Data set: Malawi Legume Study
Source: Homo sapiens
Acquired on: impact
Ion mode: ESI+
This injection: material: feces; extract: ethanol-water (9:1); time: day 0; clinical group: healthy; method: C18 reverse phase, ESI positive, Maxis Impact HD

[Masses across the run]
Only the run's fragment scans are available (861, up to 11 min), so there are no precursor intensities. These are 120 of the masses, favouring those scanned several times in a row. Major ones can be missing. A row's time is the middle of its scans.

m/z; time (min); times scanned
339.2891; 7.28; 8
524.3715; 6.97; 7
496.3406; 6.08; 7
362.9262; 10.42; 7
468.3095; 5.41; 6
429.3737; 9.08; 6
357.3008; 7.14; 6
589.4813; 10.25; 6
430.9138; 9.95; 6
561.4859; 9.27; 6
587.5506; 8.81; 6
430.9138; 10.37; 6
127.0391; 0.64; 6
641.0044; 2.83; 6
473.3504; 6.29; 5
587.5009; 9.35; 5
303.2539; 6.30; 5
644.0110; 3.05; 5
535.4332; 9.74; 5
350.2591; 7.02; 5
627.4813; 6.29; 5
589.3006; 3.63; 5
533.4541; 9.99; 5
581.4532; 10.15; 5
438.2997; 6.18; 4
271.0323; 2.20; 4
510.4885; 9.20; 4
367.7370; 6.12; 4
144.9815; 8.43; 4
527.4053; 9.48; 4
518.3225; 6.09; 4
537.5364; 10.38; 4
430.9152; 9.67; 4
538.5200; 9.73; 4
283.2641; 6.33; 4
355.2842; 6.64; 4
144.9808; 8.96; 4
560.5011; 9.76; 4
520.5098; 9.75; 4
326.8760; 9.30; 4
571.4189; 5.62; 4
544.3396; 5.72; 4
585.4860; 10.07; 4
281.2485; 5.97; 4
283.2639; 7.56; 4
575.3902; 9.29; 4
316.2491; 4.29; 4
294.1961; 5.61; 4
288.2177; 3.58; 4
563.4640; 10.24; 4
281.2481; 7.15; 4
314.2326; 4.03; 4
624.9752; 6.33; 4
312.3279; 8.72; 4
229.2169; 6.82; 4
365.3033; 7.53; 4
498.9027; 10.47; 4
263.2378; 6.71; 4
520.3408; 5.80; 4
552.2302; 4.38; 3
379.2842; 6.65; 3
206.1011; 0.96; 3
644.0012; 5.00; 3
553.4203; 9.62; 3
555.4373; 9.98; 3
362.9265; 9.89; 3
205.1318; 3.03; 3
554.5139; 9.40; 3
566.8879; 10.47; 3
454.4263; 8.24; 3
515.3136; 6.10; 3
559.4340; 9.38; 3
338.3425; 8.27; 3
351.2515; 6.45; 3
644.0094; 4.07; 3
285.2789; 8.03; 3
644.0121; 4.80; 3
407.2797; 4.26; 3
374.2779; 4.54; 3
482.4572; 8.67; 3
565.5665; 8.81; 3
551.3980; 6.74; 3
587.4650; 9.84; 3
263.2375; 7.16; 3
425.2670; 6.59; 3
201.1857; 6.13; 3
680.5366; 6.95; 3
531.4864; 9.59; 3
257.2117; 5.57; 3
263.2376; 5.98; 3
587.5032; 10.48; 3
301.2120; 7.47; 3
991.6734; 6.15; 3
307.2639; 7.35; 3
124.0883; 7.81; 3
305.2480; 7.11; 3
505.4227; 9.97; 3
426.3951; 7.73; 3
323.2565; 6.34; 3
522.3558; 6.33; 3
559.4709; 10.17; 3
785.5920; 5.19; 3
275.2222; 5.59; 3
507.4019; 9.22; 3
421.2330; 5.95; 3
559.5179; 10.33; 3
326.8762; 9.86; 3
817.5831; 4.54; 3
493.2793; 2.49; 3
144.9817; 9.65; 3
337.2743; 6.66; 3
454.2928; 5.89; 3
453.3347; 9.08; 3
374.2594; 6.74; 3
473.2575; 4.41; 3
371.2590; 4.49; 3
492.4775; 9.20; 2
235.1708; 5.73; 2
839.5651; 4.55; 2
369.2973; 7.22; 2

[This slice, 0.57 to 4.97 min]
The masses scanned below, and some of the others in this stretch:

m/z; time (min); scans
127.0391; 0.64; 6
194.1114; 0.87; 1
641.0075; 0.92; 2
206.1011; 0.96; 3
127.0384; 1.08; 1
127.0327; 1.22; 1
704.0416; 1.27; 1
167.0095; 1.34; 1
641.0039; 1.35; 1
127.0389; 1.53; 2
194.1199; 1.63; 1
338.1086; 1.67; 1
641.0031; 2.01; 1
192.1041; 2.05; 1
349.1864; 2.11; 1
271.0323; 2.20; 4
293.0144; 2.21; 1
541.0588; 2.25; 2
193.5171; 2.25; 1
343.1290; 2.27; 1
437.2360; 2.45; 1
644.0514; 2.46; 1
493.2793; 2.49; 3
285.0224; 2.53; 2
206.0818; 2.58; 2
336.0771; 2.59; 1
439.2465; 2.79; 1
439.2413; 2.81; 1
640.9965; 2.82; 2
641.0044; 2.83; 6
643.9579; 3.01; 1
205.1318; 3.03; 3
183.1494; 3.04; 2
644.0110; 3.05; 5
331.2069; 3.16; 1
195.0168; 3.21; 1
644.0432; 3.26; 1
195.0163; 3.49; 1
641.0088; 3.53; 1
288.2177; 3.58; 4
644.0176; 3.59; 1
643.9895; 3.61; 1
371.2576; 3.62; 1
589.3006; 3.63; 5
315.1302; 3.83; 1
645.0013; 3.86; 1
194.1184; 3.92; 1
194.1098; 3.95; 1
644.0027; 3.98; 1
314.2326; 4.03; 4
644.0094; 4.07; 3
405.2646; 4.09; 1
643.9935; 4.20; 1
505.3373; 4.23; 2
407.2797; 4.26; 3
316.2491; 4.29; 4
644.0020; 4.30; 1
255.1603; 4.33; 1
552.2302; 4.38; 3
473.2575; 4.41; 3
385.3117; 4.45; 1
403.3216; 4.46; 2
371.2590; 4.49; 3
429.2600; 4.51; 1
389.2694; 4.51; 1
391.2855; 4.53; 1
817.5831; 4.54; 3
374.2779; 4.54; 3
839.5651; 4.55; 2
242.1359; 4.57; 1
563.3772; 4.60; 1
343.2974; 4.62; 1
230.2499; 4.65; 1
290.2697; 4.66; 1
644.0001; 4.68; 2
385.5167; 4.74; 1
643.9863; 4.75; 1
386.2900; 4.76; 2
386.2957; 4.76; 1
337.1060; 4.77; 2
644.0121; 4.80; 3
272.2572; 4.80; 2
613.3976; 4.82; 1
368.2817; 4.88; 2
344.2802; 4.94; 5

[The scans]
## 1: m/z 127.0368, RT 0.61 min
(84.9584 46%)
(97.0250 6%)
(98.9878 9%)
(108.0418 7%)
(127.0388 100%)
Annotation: Reads as inorganic or metal-containing ion. This scan alone may not settle the call.

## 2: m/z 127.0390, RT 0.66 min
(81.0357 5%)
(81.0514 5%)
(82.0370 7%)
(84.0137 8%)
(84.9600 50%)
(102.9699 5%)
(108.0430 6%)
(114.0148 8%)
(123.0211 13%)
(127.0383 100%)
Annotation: Best ion formula, uncertain: C6H7O3+.

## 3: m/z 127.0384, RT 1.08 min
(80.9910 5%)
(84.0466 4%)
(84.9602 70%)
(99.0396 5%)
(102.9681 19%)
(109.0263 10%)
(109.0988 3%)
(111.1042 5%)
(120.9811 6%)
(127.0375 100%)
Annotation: Reads as inorganic or metal-containing ion.

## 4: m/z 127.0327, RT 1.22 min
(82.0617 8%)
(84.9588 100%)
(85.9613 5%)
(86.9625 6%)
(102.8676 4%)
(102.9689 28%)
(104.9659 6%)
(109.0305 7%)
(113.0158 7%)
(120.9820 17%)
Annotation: Reads as inorganic or metal-containing ion.

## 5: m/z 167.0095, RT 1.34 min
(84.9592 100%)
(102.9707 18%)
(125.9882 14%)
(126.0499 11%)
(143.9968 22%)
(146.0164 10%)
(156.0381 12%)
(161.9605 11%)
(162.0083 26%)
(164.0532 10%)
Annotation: Reads as inorganic or metal-containing ion.

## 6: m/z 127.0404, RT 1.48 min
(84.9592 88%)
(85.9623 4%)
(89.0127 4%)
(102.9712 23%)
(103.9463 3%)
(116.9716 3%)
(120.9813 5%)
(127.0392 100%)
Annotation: Reads as inorganic or metal-containing ion.

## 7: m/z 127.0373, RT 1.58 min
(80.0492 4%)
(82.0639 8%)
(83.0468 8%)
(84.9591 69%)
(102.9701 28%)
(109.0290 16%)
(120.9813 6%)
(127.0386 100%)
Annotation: Reads as inorganic or metal-containing ion.

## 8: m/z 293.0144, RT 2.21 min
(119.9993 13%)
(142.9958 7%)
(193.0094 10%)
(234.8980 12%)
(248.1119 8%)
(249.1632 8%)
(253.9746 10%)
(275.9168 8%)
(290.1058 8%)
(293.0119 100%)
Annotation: Best ion formula, uncertain: C9H10N4NaO2S2+. This scan alone may not settle the call.

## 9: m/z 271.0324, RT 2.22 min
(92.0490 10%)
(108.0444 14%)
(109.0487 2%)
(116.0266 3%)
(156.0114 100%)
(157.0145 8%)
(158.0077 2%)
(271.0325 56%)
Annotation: Level 2: sulfamethizole | C9H10N4O2S2 | [M+H]+ | Cc1nnc(NS(=O)(=O)c2ccc(N)cc2)s1. Class: Benzene and substituted derivatives.
Assigned peaks: 92.0490: C6H6N+ (piece *c1ccc(N)cc1) | 108.0444: C6H6NO+ | 116.0266: C3H6N3S+ | 156.0114: C6H6NO2S+ (piece *S(=O)(=O)c1ccc(N)cc1) | 271.0325: C9H11N4O2S2+ precursor

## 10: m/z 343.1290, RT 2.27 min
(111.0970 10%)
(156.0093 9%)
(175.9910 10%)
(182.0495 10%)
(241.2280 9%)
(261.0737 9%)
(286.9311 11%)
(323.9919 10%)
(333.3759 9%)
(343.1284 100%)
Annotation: Best ion formula, uncertain: C18H19N2O5+. This scan alone may not settle the call.

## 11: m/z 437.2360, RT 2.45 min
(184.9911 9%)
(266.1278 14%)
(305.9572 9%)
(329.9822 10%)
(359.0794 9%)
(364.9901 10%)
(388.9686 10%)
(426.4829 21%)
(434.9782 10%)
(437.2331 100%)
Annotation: The ion is C18H38NaO10+. This ion alone may not settle the call.

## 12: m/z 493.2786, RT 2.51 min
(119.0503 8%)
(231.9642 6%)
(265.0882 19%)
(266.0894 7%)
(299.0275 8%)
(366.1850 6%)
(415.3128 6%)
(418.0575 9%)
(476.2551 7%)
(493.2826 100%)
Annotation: Best ion formula, uncertain: C28H37N4O4+. This scan alone may not settle the call.

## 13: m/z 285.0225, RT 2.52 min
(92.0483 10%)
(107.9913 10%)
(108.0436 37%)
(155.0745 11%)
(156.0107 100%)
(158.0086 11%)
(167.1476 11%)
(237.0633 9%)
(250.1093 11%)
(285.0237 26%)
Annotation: [M+H]+ of C10H9ClN4O2S; best candidate, uncertain: Sulfachloropyridazine, Nc1ccc(S(=O)(=O)Nc2ccc(Cl)nn2)cc1.
Assigned peaks: 92.0483: C6H6N+ | 108.0436: C6H6NO+ | 156.0107: C6H6NO2S+
Ranked candidates for C10H9ClN4O2S [M+H]+: Sulfachloropyridazine, Nc1ccc(S(=O)(=O)Nc2ccc(Cl)nn2)cc1 58% | Sulfaclozine, Nc1ccc(S(=O)(=O)Nc2cncc(Cl)n2)cc1 25% | not listed 17%

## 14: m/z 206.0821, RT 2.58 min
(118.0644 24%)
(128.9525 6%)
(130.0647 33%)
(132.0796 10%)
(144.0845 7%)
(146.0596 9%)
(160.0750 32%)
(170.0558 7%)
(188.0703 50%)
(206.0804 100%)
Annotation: [M+H]+ of C11H11NO3, probably Indolelactic acid, O=C(O)C(O)Cc1c[nH]c2ccccc12. Class: Indoles and derivatives.
Assigned peaks: 118.0644: C8H8N+ (piece *c1c[nH]c2ccccc12) | 130.0647: C9H8N+ indolylmethyl (quinolinium) | 132.0796: C9H10N+ (piece *Cc1c[nH]c2ccccc12) | 146.0596: C9H8NO+ (loss of C2H4O2) | 160.0750: C10H10NO+ (loss of CH2O2) | 188.0703: C11H10NO2+ (loss of H2O) | 206.0804: C11H12NO3+ precursor
Ranked candidates for C11H11NO3 [M+H]+: Indolelactic acid, O=C(O)C(O)Cc1c[nH]c2ccccc12 88% | not listed 12%

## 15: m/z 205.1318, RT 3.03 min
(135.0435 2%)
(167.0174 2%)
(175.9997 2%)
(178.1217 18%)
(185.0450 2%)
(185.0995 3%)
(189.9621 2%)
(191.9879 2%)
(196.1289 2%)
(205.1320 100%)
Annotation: The ion is C10H18N2NaO+. This scan alone may not settle the call.

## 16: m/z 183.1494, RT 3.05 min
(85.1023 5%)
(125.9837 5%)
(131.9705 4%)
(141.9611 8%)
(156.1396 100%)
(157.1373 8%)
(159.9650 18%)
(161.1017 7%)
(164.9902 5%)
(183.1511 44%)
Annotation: The ion is C10H19N2O+. This scan alone may not settle the call.

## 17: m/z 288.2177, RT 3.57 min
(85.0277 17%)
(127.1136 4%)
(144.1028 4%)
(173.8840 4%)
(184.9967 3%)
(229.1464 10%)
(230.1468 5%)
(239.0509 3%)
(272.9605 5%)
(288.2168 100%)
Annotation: The ion is C15H30NO4+.

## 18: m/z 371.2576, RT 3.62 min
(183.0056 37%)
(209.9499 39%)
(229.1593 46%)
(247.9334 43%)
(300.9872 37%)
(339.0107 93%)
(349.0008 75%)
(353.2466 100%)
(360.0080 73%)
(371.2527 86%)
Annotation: Mass differences fit H2O to 353.2466.

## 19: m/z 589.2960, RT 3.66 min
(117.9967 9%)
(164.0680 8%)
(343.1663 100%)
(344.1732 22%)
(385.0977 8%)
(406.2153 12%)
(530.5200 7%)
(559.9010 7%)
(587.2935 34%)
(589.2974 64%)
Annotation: Best ion formula, uncertain: C33H39N4O6+. The selected precursor is its M+2 isotope peak.

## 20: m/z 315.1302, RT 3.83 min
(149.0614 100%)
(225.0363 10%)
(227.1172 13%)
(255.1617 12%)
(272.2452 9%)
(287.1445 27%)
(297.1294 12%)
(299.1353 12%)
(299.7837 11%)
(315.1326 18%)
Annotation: Best ion formula, uncertain: C15H20N2NaO4+. This scan alone may not settle the call. Some main peaks are unassigned, so the spectrum may be mixed.

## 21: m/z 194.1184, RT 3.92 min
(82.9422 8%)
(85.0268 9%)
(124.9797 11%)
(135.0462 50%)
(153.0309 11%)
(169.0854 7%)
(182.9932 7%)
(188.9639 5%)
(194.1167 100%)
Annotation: Best ion formula, uncertain: C11H16NO2+. This scan alone may not settle the call.

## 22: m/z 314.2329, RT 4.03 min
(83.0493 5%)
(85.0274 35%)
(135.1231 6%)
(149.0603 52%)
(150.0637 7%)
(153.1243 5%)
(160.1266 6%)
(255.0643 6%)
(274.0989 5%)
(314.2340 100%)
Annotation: Best ion formula, uncertain: C17H32NO4+.
Assigned peaks: 83.0493: C5H7O+ | 85.0274: C4H5O2+ | 149.0603: C9H9O2+ | 314.2340: C17H32NO4+ precursor

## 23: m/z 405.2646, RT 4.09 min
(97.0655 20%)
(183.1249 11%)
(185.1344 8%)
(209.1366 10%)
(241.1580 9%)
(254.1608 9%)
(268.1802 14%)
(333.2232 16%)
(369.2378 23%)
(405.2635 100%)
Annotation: The ion is C24H37O5+.

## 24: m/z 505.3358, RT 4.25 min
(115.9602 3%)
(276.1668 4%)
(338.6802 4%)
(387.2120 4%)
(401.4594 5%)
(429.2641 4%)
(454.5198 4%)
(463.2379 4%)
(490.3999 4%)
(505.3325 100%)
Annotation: Best ion formula, uncertain: C24H50NaO9+. This ion alone may not settle the call.

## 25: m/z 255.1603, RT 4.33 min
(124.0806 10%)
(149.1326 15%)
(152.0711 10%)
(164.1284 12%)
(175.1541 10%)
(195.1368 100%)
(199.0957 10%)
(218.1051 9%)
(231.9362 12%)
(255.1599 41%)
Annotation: Best ion formula, uncertain: C14H23O4+.
Assigned peaks: 149.1326: C11H17+ | 195.1368: C12H19O2+ (loss of C2H4O2) | 199.0957: C10H15O4+ (loss of C4H8) | 255.1599: C14H23O4+ precursor

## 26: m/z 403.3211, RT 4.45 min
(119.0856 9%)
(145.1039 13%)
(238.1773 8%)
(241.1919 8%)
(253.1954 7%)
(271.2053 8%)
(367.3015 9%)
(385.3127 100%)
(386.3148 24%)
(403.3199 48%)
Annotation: Best ion formula, uncertain: C26H43O3+. This scan alone may not settle the call.

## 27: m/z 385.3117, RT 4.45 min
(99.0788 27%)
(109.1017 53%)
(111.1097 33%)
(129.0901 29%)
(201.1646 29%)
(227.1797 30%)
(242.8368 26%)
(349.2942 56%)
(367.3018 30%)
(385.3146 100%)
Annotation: Best ion formula, uncertain: C26H41O2+. This scan alone may not settle the call.

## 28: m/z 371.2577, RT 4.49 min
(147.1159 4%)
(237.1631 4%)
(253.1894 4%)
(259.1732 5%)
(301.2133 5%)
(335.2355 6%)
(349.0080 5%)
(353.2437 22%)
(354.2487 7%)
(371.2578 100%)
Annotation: Best ion formula, uncertain: C24H35O3+.

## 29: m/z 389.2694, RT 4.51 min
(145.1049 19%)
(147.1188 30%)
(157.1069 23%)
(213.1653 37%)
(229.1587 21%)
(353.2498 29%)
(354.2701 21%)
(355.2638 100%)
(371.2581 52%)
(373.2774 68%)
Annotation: The ion is C24H37O4+.

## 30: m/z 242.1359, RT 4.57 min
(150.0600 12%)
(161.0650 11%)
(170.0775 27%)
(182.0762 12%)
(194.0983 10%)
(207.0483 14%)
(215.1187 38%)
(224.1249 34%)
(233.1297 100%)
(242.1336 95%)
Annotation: Mass differences fit H2O to 224.1249.

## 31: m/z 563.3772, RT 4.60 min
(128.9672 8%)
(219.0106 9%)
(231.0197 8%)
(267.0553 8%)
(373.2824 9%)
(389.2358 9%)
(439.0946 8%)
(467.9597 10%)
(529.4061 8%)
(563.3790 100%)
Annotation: Best ion formula, uncertain: C27H56NaO10+. This ion alone may not settle the call.

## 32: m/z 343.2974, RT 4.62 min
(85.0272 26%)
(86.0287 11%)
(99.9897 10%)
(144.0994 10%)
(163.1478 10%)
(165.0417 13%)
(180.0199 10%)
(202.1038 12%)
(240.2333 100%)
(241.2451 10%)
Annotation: Best ion formula, uncertain: C19H39N2O3+. Class: Carboxylic acids and derivatives.
Assigned peaks: 85.0272: C4H5O2+ | 163.1478: C12H19+ | 240.2333: C15H30NO+

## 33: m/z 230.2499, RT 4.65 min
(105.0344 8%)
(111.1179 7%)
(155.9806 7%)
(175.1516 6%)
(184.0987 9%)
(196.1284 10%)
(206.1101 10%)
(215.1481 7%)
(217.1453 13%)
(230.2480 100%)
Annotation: Best ion formula, uncertain: C14H32NO+. This scan alone may not settle the call.

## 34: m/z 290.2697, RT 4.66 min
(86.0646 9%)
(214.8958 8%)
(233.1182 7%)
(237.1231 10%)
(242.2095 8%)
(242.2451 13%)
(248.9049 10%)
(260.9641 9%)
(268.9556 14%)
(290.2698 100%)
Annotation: Best ion formula, uncertain: C16H36NO3+. This scan alone may not settle the call.

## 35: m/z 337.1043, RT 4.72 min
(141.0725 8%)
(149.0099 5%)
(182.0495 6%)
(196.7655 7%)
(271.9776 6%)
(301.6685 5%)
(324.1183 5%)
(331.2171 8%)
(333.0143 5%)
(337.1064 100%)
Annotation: The ion is C18H18NaO5+. This ion alone may not settle the call.

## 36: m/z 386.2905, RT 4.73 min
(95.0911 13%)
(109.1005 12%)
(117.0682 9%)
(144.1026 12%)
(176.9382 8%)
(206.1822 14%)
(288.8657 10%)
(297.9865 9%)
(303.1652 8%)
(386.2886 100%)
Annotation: Best ion formula, uncertain: C21H40NO5+. This scan alone may not settle the call.

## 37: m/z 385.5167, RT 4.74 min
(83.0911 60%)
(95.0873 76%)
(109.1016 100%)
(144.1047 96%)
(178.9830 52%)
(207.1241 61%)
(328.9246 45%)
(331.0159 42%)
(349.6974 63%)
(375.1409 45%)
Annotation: By mass alone: 109.1016 C8H13+.

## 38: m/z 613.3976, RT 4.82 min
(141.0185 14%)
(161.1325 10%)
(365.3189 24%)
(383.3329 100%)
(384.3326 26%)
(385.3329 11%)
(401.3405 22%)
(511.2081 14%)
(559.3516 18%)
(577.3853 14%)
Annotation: Ion C33H57O10+, likely [M+H]+ of C33H56O10; structure open.

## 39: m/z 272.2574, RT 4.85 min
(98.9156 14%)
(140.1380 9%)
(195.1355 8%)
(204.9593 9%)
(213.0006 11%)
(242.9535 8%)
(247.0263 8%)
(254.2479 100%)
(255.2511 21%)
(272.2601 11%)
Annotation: Best ion formula, uncertain: C16H34NO2+.
Assigned peaks: 254.2479: C16H32NO+ (loss of H2O) | 272.2601: C16H34NO2+ precursor

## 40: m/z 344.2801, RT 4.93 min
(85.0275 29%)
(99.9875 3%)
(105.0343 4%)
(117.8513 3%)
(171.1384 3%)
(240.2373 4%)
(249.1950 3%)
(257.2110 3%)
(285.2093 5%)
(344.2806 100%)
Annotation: Best ion formula, uncertain: C19H38NO4+. Class: Fatty Acyls.
Assigned peaks: 85.0275: C4H5O2+ | 105.0343: C7H5O+ | 171.1384: C10H19O2+ | 257.2110: C15H29O3+ (loss of C4H9NO) | 344.2806: C19H38NO4+ precursor

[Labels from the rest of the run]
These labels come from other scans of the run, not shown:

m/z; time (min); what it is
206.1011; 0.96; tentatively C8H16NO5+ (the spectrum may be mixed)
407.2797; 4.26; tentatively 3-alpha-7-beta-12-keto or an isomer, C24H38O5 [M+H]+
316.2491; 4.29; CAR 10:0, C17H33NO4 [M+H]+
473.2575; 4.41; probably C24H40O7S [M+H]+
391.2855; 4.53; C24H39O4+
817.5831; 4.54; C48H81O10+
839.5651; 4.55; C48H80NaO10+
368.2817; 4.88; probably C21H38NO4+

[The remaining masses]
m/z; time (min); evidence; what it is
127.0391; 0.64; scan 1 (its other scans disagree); probably an inorganic or metal-containing ion
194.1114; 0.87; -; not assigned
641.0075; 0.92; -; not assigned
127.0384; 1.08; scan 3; probably an inorganic or metal-containing ion
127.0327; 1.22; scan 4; probably an inorganic or metal-containing ion
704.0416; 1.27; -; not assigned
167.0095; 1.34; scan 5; probably an inorganic or metal-containing ion
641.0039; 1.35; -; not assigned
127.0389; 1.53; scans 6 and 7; probably an inorganic or metal-containing ion
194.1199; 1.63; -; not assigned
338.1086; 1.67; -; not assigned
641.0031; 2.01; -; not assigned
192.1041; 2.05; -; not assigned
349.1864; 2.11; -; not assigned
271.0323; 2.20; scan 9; putatively sulfamethizole, C9H10N4O2S2 [M+H]+, often an added standard
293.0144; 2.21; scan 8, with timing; probably [M+Na]+ of the molecule that gives 271.0323 (putatively sulfamethizole), often an added standard
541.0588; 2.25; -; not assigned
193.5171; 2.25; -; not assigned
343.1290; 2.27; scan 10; tentatively C18H19N2O5+
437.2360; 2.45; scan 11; probably C18H38NaO10+
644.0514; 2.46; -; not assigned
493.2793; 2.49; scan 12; tentatively C28H37N4O4+
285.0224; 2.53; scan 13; tentatively Sulfachloropyridazine, C10H9ClN4O2S [M+H]+, often an added standard
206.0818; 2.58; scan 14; likely Indolelactic acid, C11H11NO3 [M+H]+
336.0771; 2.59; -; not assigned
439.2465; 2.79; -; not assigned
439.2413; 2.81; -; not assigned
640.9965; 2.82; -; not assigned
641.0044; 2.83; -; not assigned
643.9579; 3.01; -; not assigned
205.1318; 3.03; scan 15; probably C10H18N2NaO+
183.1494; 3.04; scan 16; probably C10H19N2O+
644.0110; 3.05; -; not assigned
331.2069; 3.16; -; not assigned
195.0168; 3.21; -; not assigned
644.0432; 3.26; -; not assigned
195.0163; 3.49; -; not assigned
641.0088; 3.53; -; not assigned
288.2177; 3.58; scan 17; probably C15H30NO4+
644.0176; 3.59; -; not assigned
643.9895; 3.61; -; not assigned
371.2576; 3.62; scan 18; not assigned
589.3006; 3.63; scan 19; perhaps an isotope peak of C33H39N4O6+
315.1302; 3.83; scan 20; tentatively C15H20N2NaO4+ (the spectrum may be mixed)
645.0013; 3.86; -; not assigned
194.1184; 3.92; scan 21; tentatively C11H16NO2+
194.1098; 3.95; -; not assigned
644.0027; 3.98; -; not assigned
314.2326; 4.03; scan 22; tentatively C17H32NO4+
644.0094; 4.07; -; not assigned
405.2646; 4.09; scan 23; probably C24H37O5+
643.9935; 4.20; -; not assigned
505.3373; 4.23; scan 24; tentatively C24H50NaO9+
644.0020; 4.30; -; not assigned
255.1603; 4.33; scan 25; tentatively C14H23O4+
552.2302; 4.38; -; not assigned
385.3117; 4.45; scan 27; tentatively C26H41O2+
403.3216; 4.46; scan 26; tentatively C26H43O3+
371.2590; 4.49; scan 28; tentatively C24H35O3+
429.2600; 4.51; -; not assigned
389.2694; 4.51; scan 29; probably C24H37O4+
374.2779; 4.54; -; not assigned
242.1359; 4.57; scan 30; not assigned
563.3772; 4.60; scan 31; tentatively C27H56NaO10+
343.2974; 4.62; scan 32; tentatively C19H39N2O3+
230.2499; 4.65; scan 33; tentatively C14H32NO+
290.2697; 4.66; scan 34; tentatively C16H36NO3+
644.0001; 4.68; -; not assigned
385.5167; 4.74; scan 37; not assigned
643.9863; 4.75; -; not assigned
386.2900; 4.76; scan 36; tentatively C21H40NO5+
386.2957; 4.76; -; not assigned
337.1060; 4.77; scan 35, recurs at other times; probably C18H18NaO5+ (perhaps background, or a peak's tail)
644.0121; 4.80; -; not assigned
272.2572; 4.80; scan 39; tentatively C16H34NO2+
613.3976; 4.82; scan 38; probably C33H56O10 [M+H]+
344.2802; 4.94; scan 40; tentatively C19H38NO4+

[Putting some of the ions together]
- At 2.20 min, 2 masses probably come from one molecule, putatively sulfamethizole (C9H10N4O2S2), often an added standard: 271.0323 [M+H]+ and 293.0144 [M+Na]+.